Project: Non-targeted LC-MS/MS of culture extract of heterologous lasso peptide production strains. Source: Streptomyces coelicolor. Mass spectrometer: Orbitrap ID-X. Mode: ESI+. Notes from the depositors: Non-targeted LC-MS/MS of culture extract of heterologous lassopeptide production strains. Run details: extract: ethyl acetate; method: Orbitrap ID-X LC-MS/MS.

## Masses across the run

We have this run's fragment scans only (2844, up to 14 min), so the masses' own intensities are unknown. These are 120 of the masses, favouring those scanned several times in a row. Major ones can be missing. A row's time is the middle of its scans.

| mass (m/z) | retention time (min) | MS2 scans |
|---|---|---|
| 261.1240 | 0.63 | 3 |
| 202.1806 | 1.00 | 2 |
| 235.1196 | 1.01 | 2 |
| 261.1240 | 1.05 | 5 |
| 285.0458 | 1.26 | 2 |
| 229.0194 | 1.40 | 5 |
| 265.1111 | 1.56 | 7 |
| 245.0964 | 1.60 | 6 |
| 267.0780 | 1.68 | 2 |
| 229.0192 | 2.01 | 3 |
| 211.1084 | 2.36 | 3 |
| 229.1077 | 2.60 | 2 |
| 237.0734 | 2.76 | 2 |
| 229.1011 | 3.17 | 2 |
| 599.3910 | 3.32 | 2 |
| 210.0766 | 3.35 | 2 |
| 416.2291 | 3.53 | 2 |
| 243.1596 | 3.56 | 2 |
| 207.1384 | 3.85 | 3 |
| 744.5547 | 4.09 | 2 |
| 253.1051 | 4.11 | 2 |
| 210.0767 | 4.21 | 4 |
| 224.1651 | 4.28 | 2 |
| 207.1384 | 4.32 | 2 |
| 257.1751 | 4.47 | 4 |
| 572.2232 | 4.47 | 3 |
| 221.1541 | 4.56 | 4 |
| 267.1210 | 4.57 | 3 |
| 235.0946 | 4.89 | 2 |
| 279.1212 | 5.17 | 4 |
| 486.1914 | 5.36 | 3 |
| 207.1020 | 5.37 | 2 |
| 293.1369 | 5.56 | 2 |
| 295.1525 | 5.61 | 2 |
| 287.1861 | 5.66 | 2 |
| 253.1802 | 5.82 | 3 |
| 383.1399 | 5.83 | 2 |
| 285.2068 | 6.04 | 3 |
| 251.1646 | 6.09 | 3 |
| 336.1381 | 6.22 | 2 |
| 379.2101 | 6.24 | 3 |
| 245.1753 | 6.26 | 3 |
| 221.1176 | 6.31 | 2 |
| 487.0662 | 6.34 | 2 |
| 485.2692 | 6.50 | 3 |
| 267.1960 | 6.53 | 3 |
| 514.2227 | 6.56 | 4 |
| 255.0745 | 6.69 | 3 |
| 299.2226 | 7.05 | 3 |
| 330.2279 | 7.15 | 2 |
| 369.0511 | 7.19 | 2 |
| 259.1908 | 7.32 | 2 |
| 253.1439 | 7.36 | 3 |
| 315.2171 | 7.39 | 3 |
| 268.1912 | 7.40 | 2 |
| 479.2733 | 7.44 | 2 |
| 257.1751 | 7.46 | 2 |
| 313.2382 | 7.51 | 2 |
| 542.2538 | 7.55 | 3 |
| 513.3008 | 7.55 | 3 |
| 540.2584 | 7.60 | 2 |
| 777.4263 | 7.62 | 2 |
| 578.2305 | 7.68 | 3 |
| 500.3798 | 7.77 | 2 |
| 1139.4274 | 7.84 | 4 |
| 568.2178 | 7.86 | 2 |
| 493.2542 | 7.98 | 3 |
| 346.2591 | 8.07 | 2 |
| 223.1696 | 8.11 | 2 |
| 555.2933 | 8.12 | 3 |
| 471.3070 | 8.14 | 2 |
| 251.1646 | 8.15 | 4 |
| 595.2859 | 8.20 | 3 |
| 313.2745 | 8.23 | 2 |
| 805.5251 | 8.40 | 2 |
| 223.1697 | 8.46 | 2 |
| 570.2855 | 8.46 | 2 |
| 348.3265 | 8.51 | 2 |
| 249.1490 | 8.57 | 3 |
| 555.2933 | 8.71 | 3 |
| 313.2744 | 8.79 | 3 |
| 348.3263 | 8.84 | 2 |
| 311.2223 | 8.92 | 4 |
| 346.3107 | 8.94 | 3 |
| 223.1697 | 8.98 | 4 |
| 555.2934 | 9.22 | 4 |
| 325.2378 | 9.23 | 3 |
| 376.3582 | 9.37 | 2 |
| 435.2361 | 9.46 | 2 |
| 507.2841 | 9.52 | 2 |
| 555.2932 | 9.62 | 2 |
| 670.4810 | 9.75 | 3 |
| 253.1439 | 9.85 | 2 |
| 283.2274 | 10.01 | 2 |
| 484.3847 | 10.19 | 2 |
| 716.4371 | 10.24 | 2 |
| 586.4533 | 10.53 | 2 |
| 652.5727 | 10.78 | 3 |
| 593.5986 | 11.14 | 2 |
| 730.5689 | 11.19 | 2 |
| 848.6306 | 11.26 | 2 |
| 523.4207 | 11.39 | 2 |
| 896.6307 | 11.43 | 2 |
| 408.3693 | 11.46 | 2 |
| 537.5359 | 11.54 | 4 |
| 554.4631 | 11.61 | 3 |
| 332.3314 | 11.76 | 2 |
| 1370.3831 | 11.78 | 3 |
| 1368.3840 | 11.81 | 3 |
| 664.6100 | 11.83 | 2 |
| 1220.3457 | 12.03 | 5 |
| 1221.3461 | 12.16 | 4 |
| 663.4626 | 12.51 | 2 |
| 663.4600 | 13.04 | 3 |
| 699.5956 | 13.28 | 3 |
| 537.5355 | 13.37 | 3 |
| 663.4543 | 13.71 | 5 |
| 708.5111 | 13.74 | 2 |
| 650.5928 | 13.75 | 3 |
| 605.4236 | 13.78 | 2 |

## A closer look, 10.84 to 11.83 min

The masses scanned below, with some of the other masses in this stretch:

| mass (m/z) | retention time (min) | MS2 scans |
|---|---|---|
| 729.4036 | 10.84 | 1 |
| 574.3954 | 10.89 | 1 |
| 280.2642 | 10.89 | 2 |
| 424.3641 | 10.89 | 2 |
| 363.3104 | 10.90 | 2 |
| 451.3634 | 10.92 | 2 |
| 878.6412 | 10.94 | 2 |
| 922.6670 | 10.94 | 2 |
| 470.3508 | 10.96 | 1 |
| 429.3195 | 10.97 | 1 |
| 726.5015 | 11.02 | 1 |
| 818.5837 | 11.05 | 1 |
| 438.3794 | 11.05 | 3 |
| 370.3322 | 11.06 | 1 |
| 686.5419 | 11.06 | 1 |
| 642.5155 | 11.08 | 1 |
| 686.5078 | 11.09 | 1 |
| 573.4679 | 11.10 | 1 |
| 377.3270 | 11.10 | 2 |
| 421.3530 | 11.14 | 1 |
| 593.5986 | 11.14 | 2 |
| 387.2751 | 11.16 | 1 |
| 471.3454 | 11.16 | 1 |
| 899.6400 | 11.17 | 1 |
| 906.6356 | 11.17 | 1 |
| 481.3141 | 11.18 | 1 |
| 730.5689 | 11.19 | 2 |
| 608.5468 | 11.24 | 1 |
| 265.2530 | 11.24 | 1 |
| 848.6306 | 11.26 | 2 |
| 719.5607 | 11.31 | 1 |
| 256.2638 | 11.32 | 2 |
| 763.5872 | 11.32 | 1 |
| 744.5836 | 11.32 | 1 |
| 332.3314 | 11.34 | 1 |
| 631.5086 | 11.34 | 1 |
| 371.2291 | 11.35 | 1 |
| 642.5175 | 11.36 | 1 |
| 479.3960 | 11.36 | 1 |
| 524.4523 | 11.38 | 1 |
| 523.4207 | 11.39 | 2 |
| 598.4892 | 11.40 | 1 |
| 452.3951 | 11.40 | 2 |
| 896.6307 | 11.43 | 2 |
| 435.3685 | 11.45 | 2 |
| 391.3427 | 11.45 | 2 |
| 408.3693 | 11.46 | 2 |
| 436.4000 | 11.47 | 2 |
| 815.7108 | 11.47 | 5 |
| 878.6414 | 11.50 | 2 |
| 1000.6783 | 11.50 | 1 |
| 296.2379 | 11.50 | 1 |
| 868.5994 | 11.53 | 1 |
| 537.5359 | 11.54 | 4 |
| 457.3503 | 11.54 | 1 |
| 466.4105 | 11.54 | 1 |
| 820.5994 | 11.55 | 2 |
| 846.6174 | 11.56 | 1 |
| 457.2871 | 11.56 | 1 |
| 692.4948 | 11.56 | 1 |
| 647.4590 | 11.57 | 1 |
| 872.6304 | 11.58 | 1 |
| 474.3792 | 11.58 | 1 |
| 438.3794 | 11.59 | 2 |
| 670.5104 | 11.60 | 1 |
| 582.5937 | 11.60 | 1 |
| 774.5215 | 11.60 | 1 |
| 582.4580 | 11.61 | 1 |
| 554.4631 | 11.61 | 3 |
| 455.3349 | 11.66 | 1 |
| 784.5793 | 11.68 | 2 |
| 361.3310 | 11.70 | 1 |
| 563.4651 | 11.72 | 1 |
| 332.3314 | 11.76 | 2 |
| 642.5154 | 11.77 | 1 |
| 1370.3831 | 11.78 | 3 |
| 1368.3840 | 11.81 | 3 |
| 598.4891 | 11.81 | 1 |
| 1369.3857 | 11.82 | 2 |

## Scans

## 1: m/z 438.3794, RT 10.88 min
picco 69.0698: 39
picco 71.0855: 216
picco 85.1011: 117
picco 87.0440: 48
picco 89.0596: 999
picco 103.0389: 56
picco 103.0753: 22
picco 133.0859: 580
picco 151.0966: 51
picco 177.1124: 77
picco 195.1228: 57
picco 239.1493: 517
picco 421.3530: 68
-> Ion C23H52NO6+, likely [M+NH4]+ of C23H48O6; structure open. (p = 0.87). Likely class: Organooxygen compounds.
Chance of each structure for C23H48O6 [M+NH4]+:
- 2-[2-[2-[2-(2-tridecoxyethoxy)ethoxy]ethoxy]ethoxy]ethanol, CCCCCCCCCCCCCOCCOCCOCCOCCOCCO (13%)
- CCCCCCCCCCCC(C)OCCOCCOCCOCCOCCO (in silico) (8%)
- CCCCCCCC(CCCCC)OCCOCCOCCOCCOCCO (3%)
- none of these (76%)
Peaks:
- 71.0855 C5H11+
- 85.1011 C6H13+
- 87.0440 C4H7O2+
- 103.0389 C4H7O3+
- 151.0966 C6H15O4+
- 195.1228 C8H19O5+
- 239.1493 C10H23O6+
- 421.3530 C23H49O6+

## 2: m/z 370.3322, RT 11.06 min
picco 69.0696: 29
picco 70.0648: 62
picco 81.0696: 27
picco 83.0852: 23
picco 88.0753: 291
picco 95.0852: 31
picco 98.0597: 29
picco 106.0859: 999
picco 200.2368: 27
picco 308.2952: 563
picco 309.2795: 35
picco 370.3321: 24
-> A weak lead: FA 18:1 amide of 2-(2-aminoethoxy)ethanol, C22H43NO3, [M+H]+. (p = 0.68).
Peaks:
- 70.0648 C4H8N+
- 88.0753 C4H10NO+
- 106.0859 C4H12NO2+
- 308.2952 C20H38NO+
- 370.3321 C22H44NO3+ (precursor)

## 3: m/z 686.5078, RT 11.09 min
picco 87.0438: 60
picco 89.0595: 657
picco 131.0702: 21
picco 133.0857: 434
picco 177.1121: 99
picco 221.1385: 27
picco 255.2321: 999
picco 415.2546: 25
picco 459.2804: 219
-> Tentatively CCCCCCCCCCCCCC(=O)OCCOCCOCCOCCOCCOCCOCCOCCOCCOCCO or a related isomer (C34H68O12, [M+NH4]+). (p = 0.60).
Peaks:
- 87.0438 C4H7O2+
- 89.0595 C4H9O2+
- 133.0857 C6H13O3+
- 177.1121 C8H17O4+
- 255.2321 C16H31O2+
- 459.2804 C20H43O11+

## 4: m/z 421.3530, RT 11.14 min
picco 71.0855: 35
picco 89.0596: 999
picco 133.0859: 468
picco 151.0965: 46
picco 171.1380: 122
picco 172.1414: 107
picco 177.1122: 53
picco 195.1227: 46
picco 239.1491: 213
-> Ion C23H49O6+, likely [M+H]+ of C23H48O6; structure open. (p = 0.93). Likely class: Organooxygen compounds.
Peaks:
- 151.0965 C6H15O4+
- 171.1380 C10H19O2+
- 195.1227 C8H19O5+
- 239.1491 C10H23O6+

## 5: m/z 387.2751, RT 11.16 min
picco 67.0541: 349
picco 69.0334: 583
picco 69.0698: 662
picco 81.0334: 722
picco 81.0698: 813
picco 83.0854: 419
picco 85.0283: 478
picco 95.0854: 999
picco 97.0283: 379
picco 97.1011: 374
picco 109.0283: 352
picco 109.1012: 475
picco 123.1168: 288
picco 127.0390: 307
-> The ion is C21H39O6+. (p = 0.97).
Peaks:
- 67.0541 C5H7+
- 69.0334 C4H5O+
- 69.0698 C5H9+
- 81.0334 C5H5O+
- 81.0698 C6H9+
- 83.0854 C6H11+
- 85.0283 C4H5O2+
- 95.0854 C7H11+
- 97.0283 C5H5O2+
- 97.1011 C7H13+
- 109.0283 C6H5O2+
- 109.1012 C8H13+
- 123.1168 C9H15+
- 127.0390 C6H7O3+

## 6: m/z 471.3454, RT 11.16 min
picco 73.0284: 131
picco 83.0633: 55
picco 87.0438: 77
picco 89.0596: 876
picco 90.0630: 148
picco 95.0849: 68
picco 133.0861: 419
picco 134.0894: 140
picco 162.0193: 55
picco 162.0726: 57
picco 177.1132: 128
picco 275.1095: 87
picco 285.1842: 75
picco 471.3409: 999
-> By mass alone: 133.0861 C6H13O3+, 95.0849 C7H11+, 89.0596 C4H9O2+, 87.0438 C4H7O2+, 73.0284 C3H5O2+. Possible markers: 133.0861 (polyethylene glycol unit), 89.0596 (polyethylene glycol unit). Formula: undetermined. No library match.

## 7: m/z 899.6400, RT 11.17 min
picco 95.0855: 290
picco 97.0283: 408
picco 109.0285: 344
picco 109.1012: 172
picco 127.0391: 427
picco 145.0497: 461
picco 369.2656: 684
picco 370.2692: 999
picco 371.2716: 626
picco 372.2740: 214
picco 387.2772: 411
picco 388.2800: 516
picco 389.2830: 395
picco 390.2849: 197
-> By mass alone: 145.0497 C6H9O4+, 127.0391 C6H7O3+, 109.1012 C8H13+, 109.0285 C6H5O2+, 97.0283 C5H5O2+, 95.0855 C7H11+. Formula: undetermined. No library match.

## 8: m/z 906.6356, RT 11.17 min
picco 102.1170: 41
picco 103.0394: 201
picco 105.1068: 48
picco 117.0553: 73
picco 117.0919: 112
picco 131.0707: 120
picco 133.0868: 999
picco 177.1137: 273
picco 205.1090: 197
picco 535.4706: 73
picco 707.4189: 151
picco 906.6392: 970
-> By mass alone: 131.0707 C6H11O3+, 103.0394 C4H7O3+. Formula: undetermined. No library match.

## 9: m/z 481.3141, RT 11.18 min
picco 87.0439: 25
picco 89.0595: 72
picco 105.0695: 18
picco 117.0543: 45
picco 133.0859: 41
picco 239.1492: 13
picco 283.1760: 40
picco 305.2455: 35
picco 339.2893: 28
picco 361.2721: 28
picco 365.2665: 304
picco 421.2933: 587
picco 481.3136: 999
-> Ion C25H46NaO7+, likely [M+Na]+ of C25H46O7; structure open. (p = 0.97). Likely class: Fatty Acyls.
Chance of each structure for C25H46O7 [M+Na]+:
- CCCCCCCCCCCCCCCC(CC(=O)OC(CO)COC(C)=O)OC(C)=O (10%)
- none of these (90%)
Peaks:
- 87.0439 C4H7O2+
- 117.0543 C5H9O3+
- 283.1760 C12H27O7+
- 305.2455 C18H34NaO2+
- 339.2893 C21H39O3+
- 365.2665 C20H38NaO4+
- 421.2933 C23H42NaO5+
- 481.3136 C25H46NaO7+ (precursor)

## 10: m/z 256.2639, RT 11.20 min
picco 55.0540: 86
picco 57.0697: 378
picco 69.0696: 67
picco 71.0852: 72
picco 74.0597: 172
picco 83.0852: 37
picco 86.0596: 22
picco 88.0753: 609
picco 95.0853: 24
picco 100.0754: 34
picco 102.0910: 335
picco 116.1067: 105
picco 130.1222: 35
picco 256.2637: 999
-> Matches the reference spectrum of Palmitamide. Formula C16H33NO, ion [M+H]+, structure C(C)CCCCCCCCCCCCCC(N)=O. In shorthand, FA 16:0 amide. Branching and double-bond position are not determined by this spectrum.
Peaks:
- 55.0540 C4H7+
- 57.0697 C4H9+
- 69.0696 C5H9+
- 71.0852 C5H11+
- 74.0597 C3H8NO+
- 83.0852 C6H11+
- 86.0596 C4H8NO+
- 88.0753 C4H10NO+
- 95.0853 C7H11+
- 100.0754 C5H10NO+
- 102.0910 C5H12NO+
- 116.1067 C6H14NO+
- 130.1222 C7H16NO+
- 256.2637 C16H34NO+ (precursor)

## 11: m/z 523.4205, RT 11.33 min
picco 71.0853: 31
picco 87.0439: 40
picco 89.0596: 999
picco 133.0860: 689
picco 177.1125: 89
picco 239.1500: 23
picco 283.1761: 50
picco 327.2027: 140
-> Ion C28H59O8+, likely [M+H]+ of C28H58O8; structure open. (p = 0.96).
Chance of each structure for C28H58O8 [M+H]+:
- CCCCCCCCCCCCCCOCCOCCOCCOCCOCCOCCOCCO (40%)
- CCCCCCCCCCCCC(C)OCCOCCOCCOCCOCCOCCOCCO (in silico) (4%)
- none of these (56%)
Peaks:
- 87.0439 C4H7O2+

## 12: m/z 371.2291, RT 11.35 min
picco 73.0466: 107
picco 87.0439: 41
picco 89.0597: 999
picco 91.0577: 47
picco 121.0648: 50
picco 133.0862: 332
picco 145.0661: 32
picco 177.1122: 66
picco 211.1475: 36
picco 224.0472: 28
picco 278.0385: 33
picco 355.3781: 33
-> Tentatively Octaethylene glycol, OCCOCCOCCOCCOCCOCCOCCOCCO (C16H34O9, [M+H]+). (p = 0.59). Likely class: Organooxygen compounds.
Chance of each structure for C16H34O9 [M+H]+:
- Octaethylene glycol, OCCOCCOCCOCCOCCOCCOCCOCCO (59%)
- none of these (41%)
Peaks:
- 87.0439 C4H7O2+
- 89.0597 C4H9O2+
- 121.0648 C8H9O+
- 133.0862 C6H13O3+
- 177.1122 C8H17O4+

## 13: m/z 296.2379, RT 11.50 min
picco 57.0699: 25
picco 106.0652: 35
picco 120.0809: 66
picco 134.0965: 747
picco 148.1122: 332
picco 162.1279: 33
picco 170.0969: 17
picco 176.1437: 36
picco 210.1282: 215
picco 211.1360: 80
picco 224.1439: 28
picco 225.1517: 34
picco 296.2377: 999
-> Ion C21H30N+, likely [M+H]+ of C21H29N; structure open. (p = 0.96).
Peaks:
- 106.0652 C7H8N+
- 120.0809 C8H10N+
- 134.0965 C9H12N+
- 148.1122 C10H14N+
- 162.1279 C11H16N+
- 176.1437 C12H18N+
- 210.1282 C15H16N+
- 211.1360 C15H17N+•
- 296.2377 C21H30N+ (precursor)

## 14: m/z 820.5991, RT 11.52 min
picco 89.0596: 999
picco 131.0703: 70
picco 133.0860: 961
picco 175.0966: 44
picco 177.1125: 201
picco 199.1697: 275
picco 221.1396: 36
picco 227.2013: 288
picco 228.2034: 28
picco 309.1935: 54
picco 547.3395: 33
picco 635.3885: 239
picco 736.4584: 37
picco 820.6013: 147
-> By mass alone: 133.0860 C6H13O3+, 131.0703 C6H11O3+, 89.0596 C4H9O2+. Possible markers: 133.0860 (polyethylene glycol unit), 89.0596 (polyethylene glycol unit). Formula: undetermined. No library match.

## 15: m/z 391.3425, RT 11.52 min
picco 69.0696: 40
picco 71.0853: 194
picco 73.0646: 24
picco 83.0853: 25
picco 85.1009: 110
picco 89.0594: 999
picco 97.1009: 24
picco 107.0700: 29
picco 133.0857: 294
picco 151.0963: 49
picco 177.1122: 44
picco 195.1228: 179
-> [M+H]+ of C22H46O5; probably 2-[2-[2-(2-tetradecoxyethoxy)ethoxy]ethoxy]ethanol, CCCCCCCCCCCCCCOCCOCCOCCOCCO or a near isomer. (p = 0.71).
Peaks:
- 71.0853 C5H11+
- 85.1009 C6H13+
- 151.0963 C6H15O4+
- 195.1228 C8H19O5+

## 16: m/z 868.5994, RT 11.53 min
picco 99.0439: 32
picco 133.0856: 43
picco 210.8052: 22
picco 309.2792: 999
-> Tentative composition C42H87NNaO15+. This ion alone may not settle the call. (p = 0.87).
Peaks:
- 133.0856 C6H13O3+
- 309.2792 C20H37O2+

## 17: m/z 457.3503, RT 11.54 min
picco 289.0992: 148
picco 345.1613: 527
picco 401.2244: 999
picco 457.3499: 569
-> The ion is C24H50NaO6+. This ion alone may not settle the call. Some main peaks are unassigned, so the spectrum may be mixed.

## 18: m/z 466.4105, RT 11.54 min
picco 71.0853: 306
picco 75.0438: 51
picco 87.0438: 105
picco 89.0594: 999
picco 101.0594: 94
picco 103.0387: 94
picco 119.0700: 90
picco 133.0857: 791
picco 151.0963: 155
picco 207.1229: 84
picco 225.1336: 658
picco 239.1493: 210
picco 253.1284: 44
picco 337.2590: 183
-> Tentatively CCCCCCCCCCCCCCCOCCOCCOCCOCCOCCO or a related isomer (C25H52O6, [M+NH4]+). (p = 0.50).
Peaks:
- 71.0853 C5H11+
- 75.0438 C3H7O2+
- 87.0438 C4H7O2+
- 101.0594 C5H9O2+
- 103.0387 C4H7O3+
- 119.0700 C5H11O3+
- 151.0963 C6H15O4+
- 207.1229 C9H19O5+
- 225.1336 C9H21O6+
- 239.1493 C10H23O6+
- 337.2590 C17H37O6+

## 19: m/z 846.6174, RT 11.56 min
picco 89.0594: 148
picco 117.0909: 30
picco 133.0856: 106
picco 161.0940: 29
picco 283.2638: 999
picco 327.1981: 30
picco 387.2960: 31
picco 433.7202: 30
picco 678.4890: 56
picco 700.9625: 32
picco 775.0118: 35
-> [M+NH4]+ of C42H84O15; probably CCCCCCCCCCCCCCCC(=O)OCCOCCOCCOCCOCCOCCOCCOCCOCCOCCOCCOCCOCCO or a near isomer. (p = 0.72).
Peaks:
- 89.0594 C4H9O2+
- 133.0856 C6H13O3+
- 283.2638 C18H35O2+

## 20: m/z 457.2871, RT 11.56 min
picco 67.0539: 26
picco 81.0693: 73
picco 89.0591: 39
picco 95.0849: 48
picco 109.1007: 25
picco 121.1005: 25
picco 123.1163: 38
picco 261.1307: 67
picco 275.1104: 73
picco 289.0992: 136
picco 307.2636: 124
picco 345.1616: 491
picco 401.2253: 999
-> Tentative composition C28H42O3P+. (p = 0.71).
Chance of each structure for C28H41O3P [M+H]+:
- CC(C)(C)c1cc(C(C)(C)C)c2op(O)oc3c(C(C)(C)C)cc(C(C)(C)C)cc3c2c1 (27%)
- none of these (73%)
Peaks:
- 81.0693 C6H9+
- 95.0849 C7H11+
- 289.0992 C16H18O3P+
- 345.1616 C20H26O3P+
- 401.2253 C24H34O3P+

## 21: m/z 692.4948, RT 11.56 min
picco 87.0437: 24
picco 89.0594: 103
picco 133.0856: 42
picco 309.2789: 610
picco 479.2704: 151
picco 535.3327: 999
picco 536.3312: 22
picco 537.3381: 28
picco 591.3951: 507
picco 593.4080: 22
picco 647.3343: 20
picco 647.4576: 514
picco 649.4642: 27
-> The ion is C34H71NNaO11+. This ion alone may not settle the call. (p = 0.92).
Peaks:
- 89.0594 C4H9O2+
- 133.0856 C6H13O3+
- 309.2789 C20H37O2+

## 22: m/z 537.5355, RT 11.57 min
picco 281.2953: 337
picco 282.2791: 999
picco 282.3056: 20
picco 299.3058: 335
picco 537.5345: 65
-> [M+H]+ of C34H68N2O2; probably N-[2-(hexadecanoylamino)ethyl]hexadecanamide, CCCCCCCCCCCCCCCC(=O)NCCNC(=O)CCCCCCCCCCCCCCC or a near isomer. (p = 0.73).
Peaks:
- 281.2953 C18H37N2+
- 282.2791 C18H36NO+
- 299.3058 C18H39N2O+
- 537.5345 C34H69N2O2+ (precursor)

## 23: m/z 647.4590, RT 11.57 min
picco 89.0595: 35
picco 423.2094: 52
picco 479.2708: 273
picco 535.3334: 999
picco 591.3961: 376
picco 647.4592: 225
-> [M+H]+ of C42H63O3P; probably Irgafos 168, CC(C)(C)c1ccc(OP(Oc2ccc(C(C)(C)C)cc2C(C)(C)C)Oc2ccc(C(C)(C)C)cc2C(C)(C)C)c(C(C)(C)C)c1 or a near isomer. (p = 0.72).
Chance of each structure for C42H63O3P [M+H]+:
- Irgafos 168, CC(C)(C)c1ccc(OP(Oc2ccc(C(C)(C)C)cc2C(C)(C)C)Oc2ccc(C(C)(C)C)cc2C(C)(C)C)c(C(C)(C)C)c1 (41%)
- none of these (59%)
Peaks:
- 423.2094 C26H32O3P+
- 479.2708 C30H40O3P+
- 535.3334 C34H48O3P+
- 591.3961 C38H56O3P+
- 647.4592 C42H64O3P+ (precursor)

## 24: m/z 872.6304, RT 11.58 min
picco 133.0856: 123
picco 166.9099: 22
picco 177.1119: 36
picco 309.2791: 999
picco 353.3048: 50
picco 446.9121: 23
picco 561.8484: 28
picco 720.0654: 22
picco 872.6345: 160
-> Ion C44H90NO15+, likely [M+NH4]+ of C44H86O15; structure open. (p = 0.90).
Chance of each structure for C44H86O15 [M+NH4]+:
- CCCCCCCCC=CCCCCCCCC(=O)OCCOCCOCCOCCOCCOCCOCCOCCOCCOCCOCCOCCOCCO (in silico) (20%)
- none of these (80%)
Peaks:
- 133.0856 C6H13O3+
- 309.2791 C20H37O2+
- 353.3048 C22H41O3+
- 872.6345 C44H90NO15+ (precursor)

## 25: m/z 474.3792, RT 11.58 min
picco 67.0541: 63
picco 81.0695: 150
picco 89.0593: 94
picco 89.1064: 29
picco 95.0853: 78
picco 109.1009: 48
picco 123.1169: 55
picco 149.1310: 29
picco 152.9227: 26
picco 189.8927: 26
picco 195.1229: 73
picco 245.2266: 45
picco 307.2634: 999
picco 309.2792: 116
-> Ion C26H52NO6+, likely [M+NH4]+ of C26H48O6; structure open. Some main peaks are unassigned, so the spectrum may be mixed.

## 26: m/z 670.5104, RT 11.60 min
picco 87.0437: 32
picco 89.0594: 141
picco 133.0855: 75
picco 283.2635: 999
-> Tentatively CCCCCCCCCCCCCCCC(=O)OCCOCCOCCOCCOCCOCCOCCOCCOCCO or a related isomer (C34H68O11, [M+NH4]+). (p = 0.51).
Peaks:
- 89.0594 C4H9O2+
- 133.0855 C6H13O3+
- 283.2635 C18H35O2+

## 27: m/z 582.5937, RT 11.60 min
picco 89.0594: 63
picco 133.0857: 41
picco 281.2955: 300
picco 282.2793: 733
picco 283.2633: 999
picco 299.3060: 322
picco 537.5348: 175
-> Tentatively N-[2-(hexadecanoylamino)ethyl]octadecanamide, CCCCCCCCCCCCCCCCCC(=O)NCCNC(=O)CCCCCCCCCCCCCCC or a related isomer (C36H72N2O2, [M+NH4]+). (p = 0.60).
Peaks:
- 281.2955 C18H37N2+
- 282.2793 C18H36NO+
- 283.2633 C18H35O2+
- 299.3060 C18H39N2O+
- 537.5348 C34H69N2O2+

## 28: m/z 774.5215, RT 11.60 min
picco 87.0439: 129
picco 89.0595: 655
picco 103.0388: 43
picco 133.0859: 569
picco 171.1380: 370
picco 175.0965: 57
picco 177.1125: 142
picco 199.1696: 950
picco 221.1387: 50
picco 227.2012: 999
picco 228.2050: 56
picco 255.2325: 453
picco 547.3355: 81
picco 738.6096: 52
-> By mass alone: 171.1380 C10H19O2+, 133.0859 C6H13O3+, 89.0595 C4H9O2+, 87.0439 C4H7O2+. Possible markers: 133.0859 (polyethylene glycol unit), 89.0595 (polyethylene glycol unit). Formula: undetermined. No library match.

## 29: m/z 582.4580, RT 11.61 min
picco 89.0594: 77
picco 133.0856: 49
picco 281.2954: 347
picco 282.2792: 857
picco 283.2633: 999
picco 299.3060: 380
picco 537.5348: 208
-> The ion is C30H64NO9+. (p = 0.92).
Peaks:
- 89.0594 C4H9O2+
- 133.0856 C6H13O3+
- 282.2792 C18H36NO+
- 283.2633 C18H35O2+

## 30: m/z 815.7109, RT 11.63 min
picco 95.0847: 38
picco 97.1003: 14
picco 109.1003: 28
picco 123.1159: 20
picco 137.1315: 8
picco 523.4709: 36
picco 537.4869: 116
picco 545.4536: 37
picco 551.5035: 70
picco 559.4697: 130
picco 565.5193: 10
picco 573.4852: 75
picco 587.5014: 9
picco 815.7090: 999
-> Tentative composition C50H96NaO6+.
Peaks:
- 95.0847 C7H11+
- 97.1003 C7H13+
- 109.1003 C8H13+
- 123.1159 C9H15+
- 137.1315 C10H17+
- 545.4536 C33H62NaO4+
- 551.5035 C35H67O4+
- 559.4697 C34H64NaO4+
- 565.5193 C36H69O4+
- 573.4852 C35H66NaO4+
- 587.5014 C36H68NaO4+
- 815.7090 C50H96NaO6+ (precursor)

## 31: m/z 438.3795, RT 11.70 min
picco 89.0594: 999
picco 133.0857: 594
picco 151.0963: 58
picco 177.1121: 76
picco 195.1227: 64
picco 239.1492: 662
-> Ion C23H52NO6+, likely [M+NH4]+ of C23H48O6; structure open. (p = 0.89). Likely class: Organooxygen compounds.
Chance of each structure for C23H48O6 [M+NH4]+:
- 2-[2-[2-[2-(2-tridecoxyethoxy)ethoxy]ethoxy]ethoxy]ethanol, CCCCCCCCCCCCCOCCOCCOCCOCCOCCO (20%)
- CCCCCCCCCCCC(C)OCCOCCOCCOCCOCCO (in silico) (11%)
- none of these (69%)
Peaks:
- 151.0963 C6H15O4+
- 195.1227 C8H19O5+
- 239.1492 C10H23O6+

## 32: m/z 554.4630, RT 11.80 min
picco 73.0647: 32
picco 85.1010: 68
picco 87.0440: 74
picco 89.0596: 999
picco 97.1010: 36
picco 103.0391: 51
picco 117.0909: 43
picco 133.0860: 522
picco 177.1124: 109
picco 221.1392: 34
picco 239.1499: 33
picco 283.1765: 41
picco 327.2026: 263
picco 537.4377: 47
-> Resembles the [M+NH4]+ spectrum of Polidocanol (CCCCCCCCCCCCOCCOCCOCCOCCOCCOCCOCCOCCOCCO, m/z 600.4681); the precursor differs by -CH2O2. So [M+NH4]+ of C29H60O8. The formula is firmer than the structure.
Peaks:
- 73.0647 C4H9O+
- 85.1010 C6H13+
- 87.0440 C4H7O2+
- 97.1010 C7H13+
- 117.0909 C6H13O2+
- 537.4377 C29H61O8+

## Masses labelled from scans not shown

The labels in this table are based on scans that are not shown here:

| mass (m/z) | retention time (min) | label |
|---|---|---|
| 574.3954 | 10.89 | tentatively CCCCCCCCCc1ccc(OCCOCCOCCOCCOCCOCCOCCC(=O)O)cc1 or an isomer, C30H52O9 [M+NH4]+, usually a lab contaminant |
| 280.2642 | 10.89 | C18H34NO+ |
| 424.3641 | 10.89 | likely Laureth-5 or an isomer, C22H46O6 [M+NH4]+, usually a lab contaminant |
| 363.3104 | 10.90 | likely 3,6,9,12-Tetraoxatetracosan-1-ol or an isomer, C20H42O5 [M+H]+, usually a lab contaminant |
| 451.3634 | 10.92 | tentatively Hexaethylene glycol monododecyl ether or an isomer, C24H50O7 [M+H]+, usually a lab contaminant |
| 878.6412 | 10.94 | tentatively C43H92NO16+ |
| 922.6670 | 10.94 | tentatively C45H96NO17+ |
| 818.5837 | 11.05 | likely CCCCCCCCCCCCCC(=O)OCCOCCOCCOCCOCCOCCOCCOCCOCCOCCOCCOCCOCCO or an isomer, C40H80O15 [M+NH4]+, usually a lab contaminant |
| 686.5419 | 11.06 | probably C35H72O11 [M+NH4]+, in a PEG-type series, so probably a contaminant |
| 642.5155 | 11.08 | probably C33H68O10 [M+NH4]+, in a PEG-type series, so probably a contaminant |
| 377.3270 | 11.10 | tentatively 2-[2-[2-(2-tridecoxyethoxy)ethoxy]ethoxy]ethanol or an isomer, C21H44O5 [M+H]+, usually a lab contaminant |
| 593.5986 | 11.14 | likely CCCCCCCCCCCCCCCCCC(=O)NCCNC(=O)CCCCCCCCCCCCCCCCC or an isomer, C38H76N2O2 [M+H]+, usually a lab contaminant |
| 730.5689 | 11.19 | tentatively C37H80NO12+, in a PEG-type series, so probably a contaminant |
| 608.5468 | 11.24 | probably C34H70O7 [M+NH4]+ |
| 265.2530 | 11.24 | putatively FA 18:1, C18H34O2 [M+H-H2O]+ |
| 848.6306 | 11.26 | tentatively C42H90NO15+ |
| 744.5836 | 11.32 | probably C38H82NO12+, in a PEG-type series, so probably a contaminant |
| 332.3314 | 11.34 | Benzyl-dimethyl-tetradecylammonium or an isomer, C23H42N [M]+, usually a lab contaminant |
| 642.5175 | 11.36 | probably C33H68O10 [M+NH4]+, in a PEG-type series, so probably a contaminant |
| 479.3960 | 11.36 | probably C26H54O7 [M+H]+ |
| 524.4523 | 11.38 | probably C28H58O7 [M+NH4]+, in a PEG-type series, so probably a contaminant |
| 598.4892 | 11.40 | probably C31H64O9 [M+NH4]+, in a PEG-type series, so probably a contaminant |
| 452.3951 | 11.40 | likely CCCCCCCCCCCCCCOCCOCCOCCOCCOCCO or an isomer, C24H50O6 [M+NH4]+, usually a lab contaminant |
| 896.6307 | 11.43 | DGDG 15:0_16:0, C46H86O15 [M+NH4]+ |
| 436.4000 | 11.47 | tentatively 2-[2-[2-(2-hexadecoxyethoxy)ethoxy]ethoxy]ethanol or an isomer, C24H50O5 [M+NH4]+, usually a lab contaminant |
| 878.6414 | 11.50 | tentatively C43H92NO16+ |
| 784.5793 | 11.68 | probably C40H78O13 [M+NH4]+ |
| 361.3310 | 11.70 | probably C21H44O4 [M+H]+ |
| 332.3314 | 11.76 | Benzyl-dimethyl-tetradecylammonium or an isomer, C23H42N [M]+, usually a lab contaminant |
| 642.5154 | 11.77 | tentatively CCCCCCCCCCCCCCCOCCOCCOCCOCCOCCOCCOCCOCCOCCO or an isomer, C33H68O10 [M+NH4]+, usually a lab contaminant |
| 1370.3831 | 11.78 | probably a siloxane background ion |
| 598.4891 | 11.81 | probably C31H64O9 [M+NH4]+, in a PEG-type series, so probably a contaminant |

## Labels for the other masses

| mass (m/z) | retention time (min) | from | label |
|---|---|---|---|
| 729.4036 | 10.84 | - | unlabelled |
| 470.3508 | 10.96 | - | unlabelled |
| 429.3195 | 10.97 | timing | probably [M+Na]+ of the molecule that gives 424.3641 (likely Laureth-5 or an isomer), usually a lab contaminant |
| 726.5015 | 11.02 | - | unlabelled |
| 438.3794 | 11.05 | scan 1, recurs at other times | probably C23H48O6 [M+NH4]+ (perhaps background, or a peak's tail) |
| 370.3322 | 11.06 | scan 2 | tentatively FA 18:1 amide of 2-(2-aminoethoxy)ethanol, C22H43NO3 [M+H]+, usually a lab contaminant |
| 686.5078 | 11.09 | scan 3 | tentatively CCCCCCCCCCCCCC(=O)OCCOCCOCCOCCOCCOCCOCCOCCOCCOCCO or an isomer, C34H68O12 [M+NH4]+, usually a lab contaminant |
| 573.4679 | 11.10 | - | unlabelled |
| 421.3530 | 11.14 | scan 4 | probably C23H48O6 [M+H]+ |
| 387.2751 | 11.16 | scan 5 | C21H39O6+ |
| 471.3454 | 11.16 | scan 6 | unlabelled |
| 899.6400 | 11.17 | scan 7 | unlabelled |
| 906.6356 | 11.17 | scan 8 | unlabelled |
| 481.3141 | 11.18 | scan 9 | probably C25H46O7 [M+Na]+ |
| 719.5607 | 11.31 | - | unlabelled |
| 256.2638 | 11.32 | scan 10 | putatively Palmitamide or an isomer, C16H33NO [M+H]+, usually a lab contaminant |
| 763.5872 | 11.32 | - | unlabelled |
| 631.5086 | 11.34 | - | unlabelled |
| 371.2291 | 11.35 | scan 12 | tentatively Octaethylene glycol, C16H34O9 [M+H]+, usually a lab contaminant |
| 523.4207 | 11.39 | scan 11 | probably C28H58O8 [M+H]+ |
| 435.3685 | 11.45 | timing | probably [M+H]+ of the molecule that gives 452.3951 (likely CCCCCCCCCCCCCCOCCOCCOCCOCCOCCO or an isomer), usually a lab contaminant |
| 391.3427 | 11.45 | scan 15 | likely 2-[2-[2-(2-tetradecoxyethoxy)ethoxy]ethoxy]ethanol or an isomer, C22H46O5 [M+H]+, usually a lab contaminant |
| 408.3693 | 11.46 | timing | probably [M+NH4]+ of the molecule that gives 391.3427 (C22H46O5), usually a lab contaminant |
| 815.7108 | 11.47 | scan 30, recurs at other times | tentatively C50H96NaO6+ (perhaps background, or a peak's tail) |
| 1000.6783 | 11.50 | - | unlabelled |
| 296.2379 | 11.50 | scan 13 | probably C21H29N [M+H]+ |
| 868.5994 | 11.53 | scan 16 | tentatively C42H87NNaO15+ |
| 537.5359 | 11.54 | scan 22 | likely N-[2-(hexadecanoylamino)ethyl]hexadecanamide or an isomer, C34H68N2O2 [M+H]+, usually a lab contaminant |
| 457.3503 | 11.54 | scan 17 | probably C24H50NaO6+ (the spectrum may be mixed) |
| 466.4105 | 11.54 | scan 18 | tentatively CCCCCCCCCCCCCCCOCCOCCOCCOCCOCCO or an isomer, C25H52O6 [M+NH4]+, usually a lab contaminant |
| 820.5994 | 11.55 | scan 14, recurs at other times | unlabelled (perhaps background, or a peak's tail) |
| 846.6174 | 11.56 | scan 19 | likely CCCCCCCCCCCCCCCC(=O)OCCOCCOCCOCCOCCOCCOCCOCCOCCOCCOCCOCCOCCO or an isomer, C42H84O15 [M+NH4]+, usually a lab contaminant |
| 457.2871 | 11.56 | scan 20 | tentatively C28H42O3P+ |
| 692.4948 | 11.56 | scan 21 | probably C34H71NNaO11+ |
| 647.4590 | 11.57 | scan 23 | likely Irgafos 168 or an isomer, C42H63O3P [M+H]+, usually a lab contaminant |
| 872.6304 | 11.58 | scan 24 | probably C44H86O15 [M+NH4]+ |
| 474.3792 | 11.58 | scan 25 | probably C26H48O6 [M+NH4]+ (the spectrum may be mixed) |
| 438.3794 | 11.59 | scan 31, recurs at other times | probably C23H48O6 [M+NH4]+ (perhaps background, or a peak's tail) |
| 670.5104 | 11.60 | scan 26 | tentatively CCCCCCCCCCCCCCCC(=O)OCCOCCOCCOCCOCCOCCOCCOCCOCCO or an isomer, C34H68O11 [M+NH4]+, usually a lab contaminant |
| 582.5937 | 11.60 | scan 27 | tentatively N-[2-(hexadecanoylamino)ethyl]octadecanamide or an isomer, C36H72N2O2 [M+NH4]+, usually a lab contaminant |
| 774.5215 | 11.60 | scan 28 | unlabelled |
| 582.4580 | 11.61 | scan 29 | C30H64NO9+ |
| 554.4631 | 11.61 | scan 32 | probably C29H60O8 [M+NH4]+, in a PEG-type series, so probably a contaminant |
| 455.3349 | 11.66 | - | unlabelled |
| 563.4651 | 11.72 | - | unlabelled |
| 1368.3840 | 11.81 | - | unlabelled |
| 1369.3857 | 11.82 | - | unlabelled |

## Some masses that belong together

- At 10.89 min, 2 masses probably come from one molecule, likely Laureth-5 or an isomer (C22H46O6), usually a lab contaminant: 424.3641 [M+NH4]+ and 429.3195 [M+Na]+.
- At 11.40 min, 2 masses probably come from one molecule, likely CCCCCCCCCCCCCCOCCOCCOCCOCCOCCO or an isomer (C24H50O6), usually a lab contaminant: 452.3951 [M+NH4]+ and 435.3685 [M+H]+.
- At 11.45 min, 2 masses probably come from one molecule, likely 2-[2-[2-(2-tetradecoxyethoxy)ethoxy]ethoxy]ethanol or an isomer (C22H46O5), usually a lab contaminant: 391.3427 [M+H]+ and 408.3693 [M+NH4]+.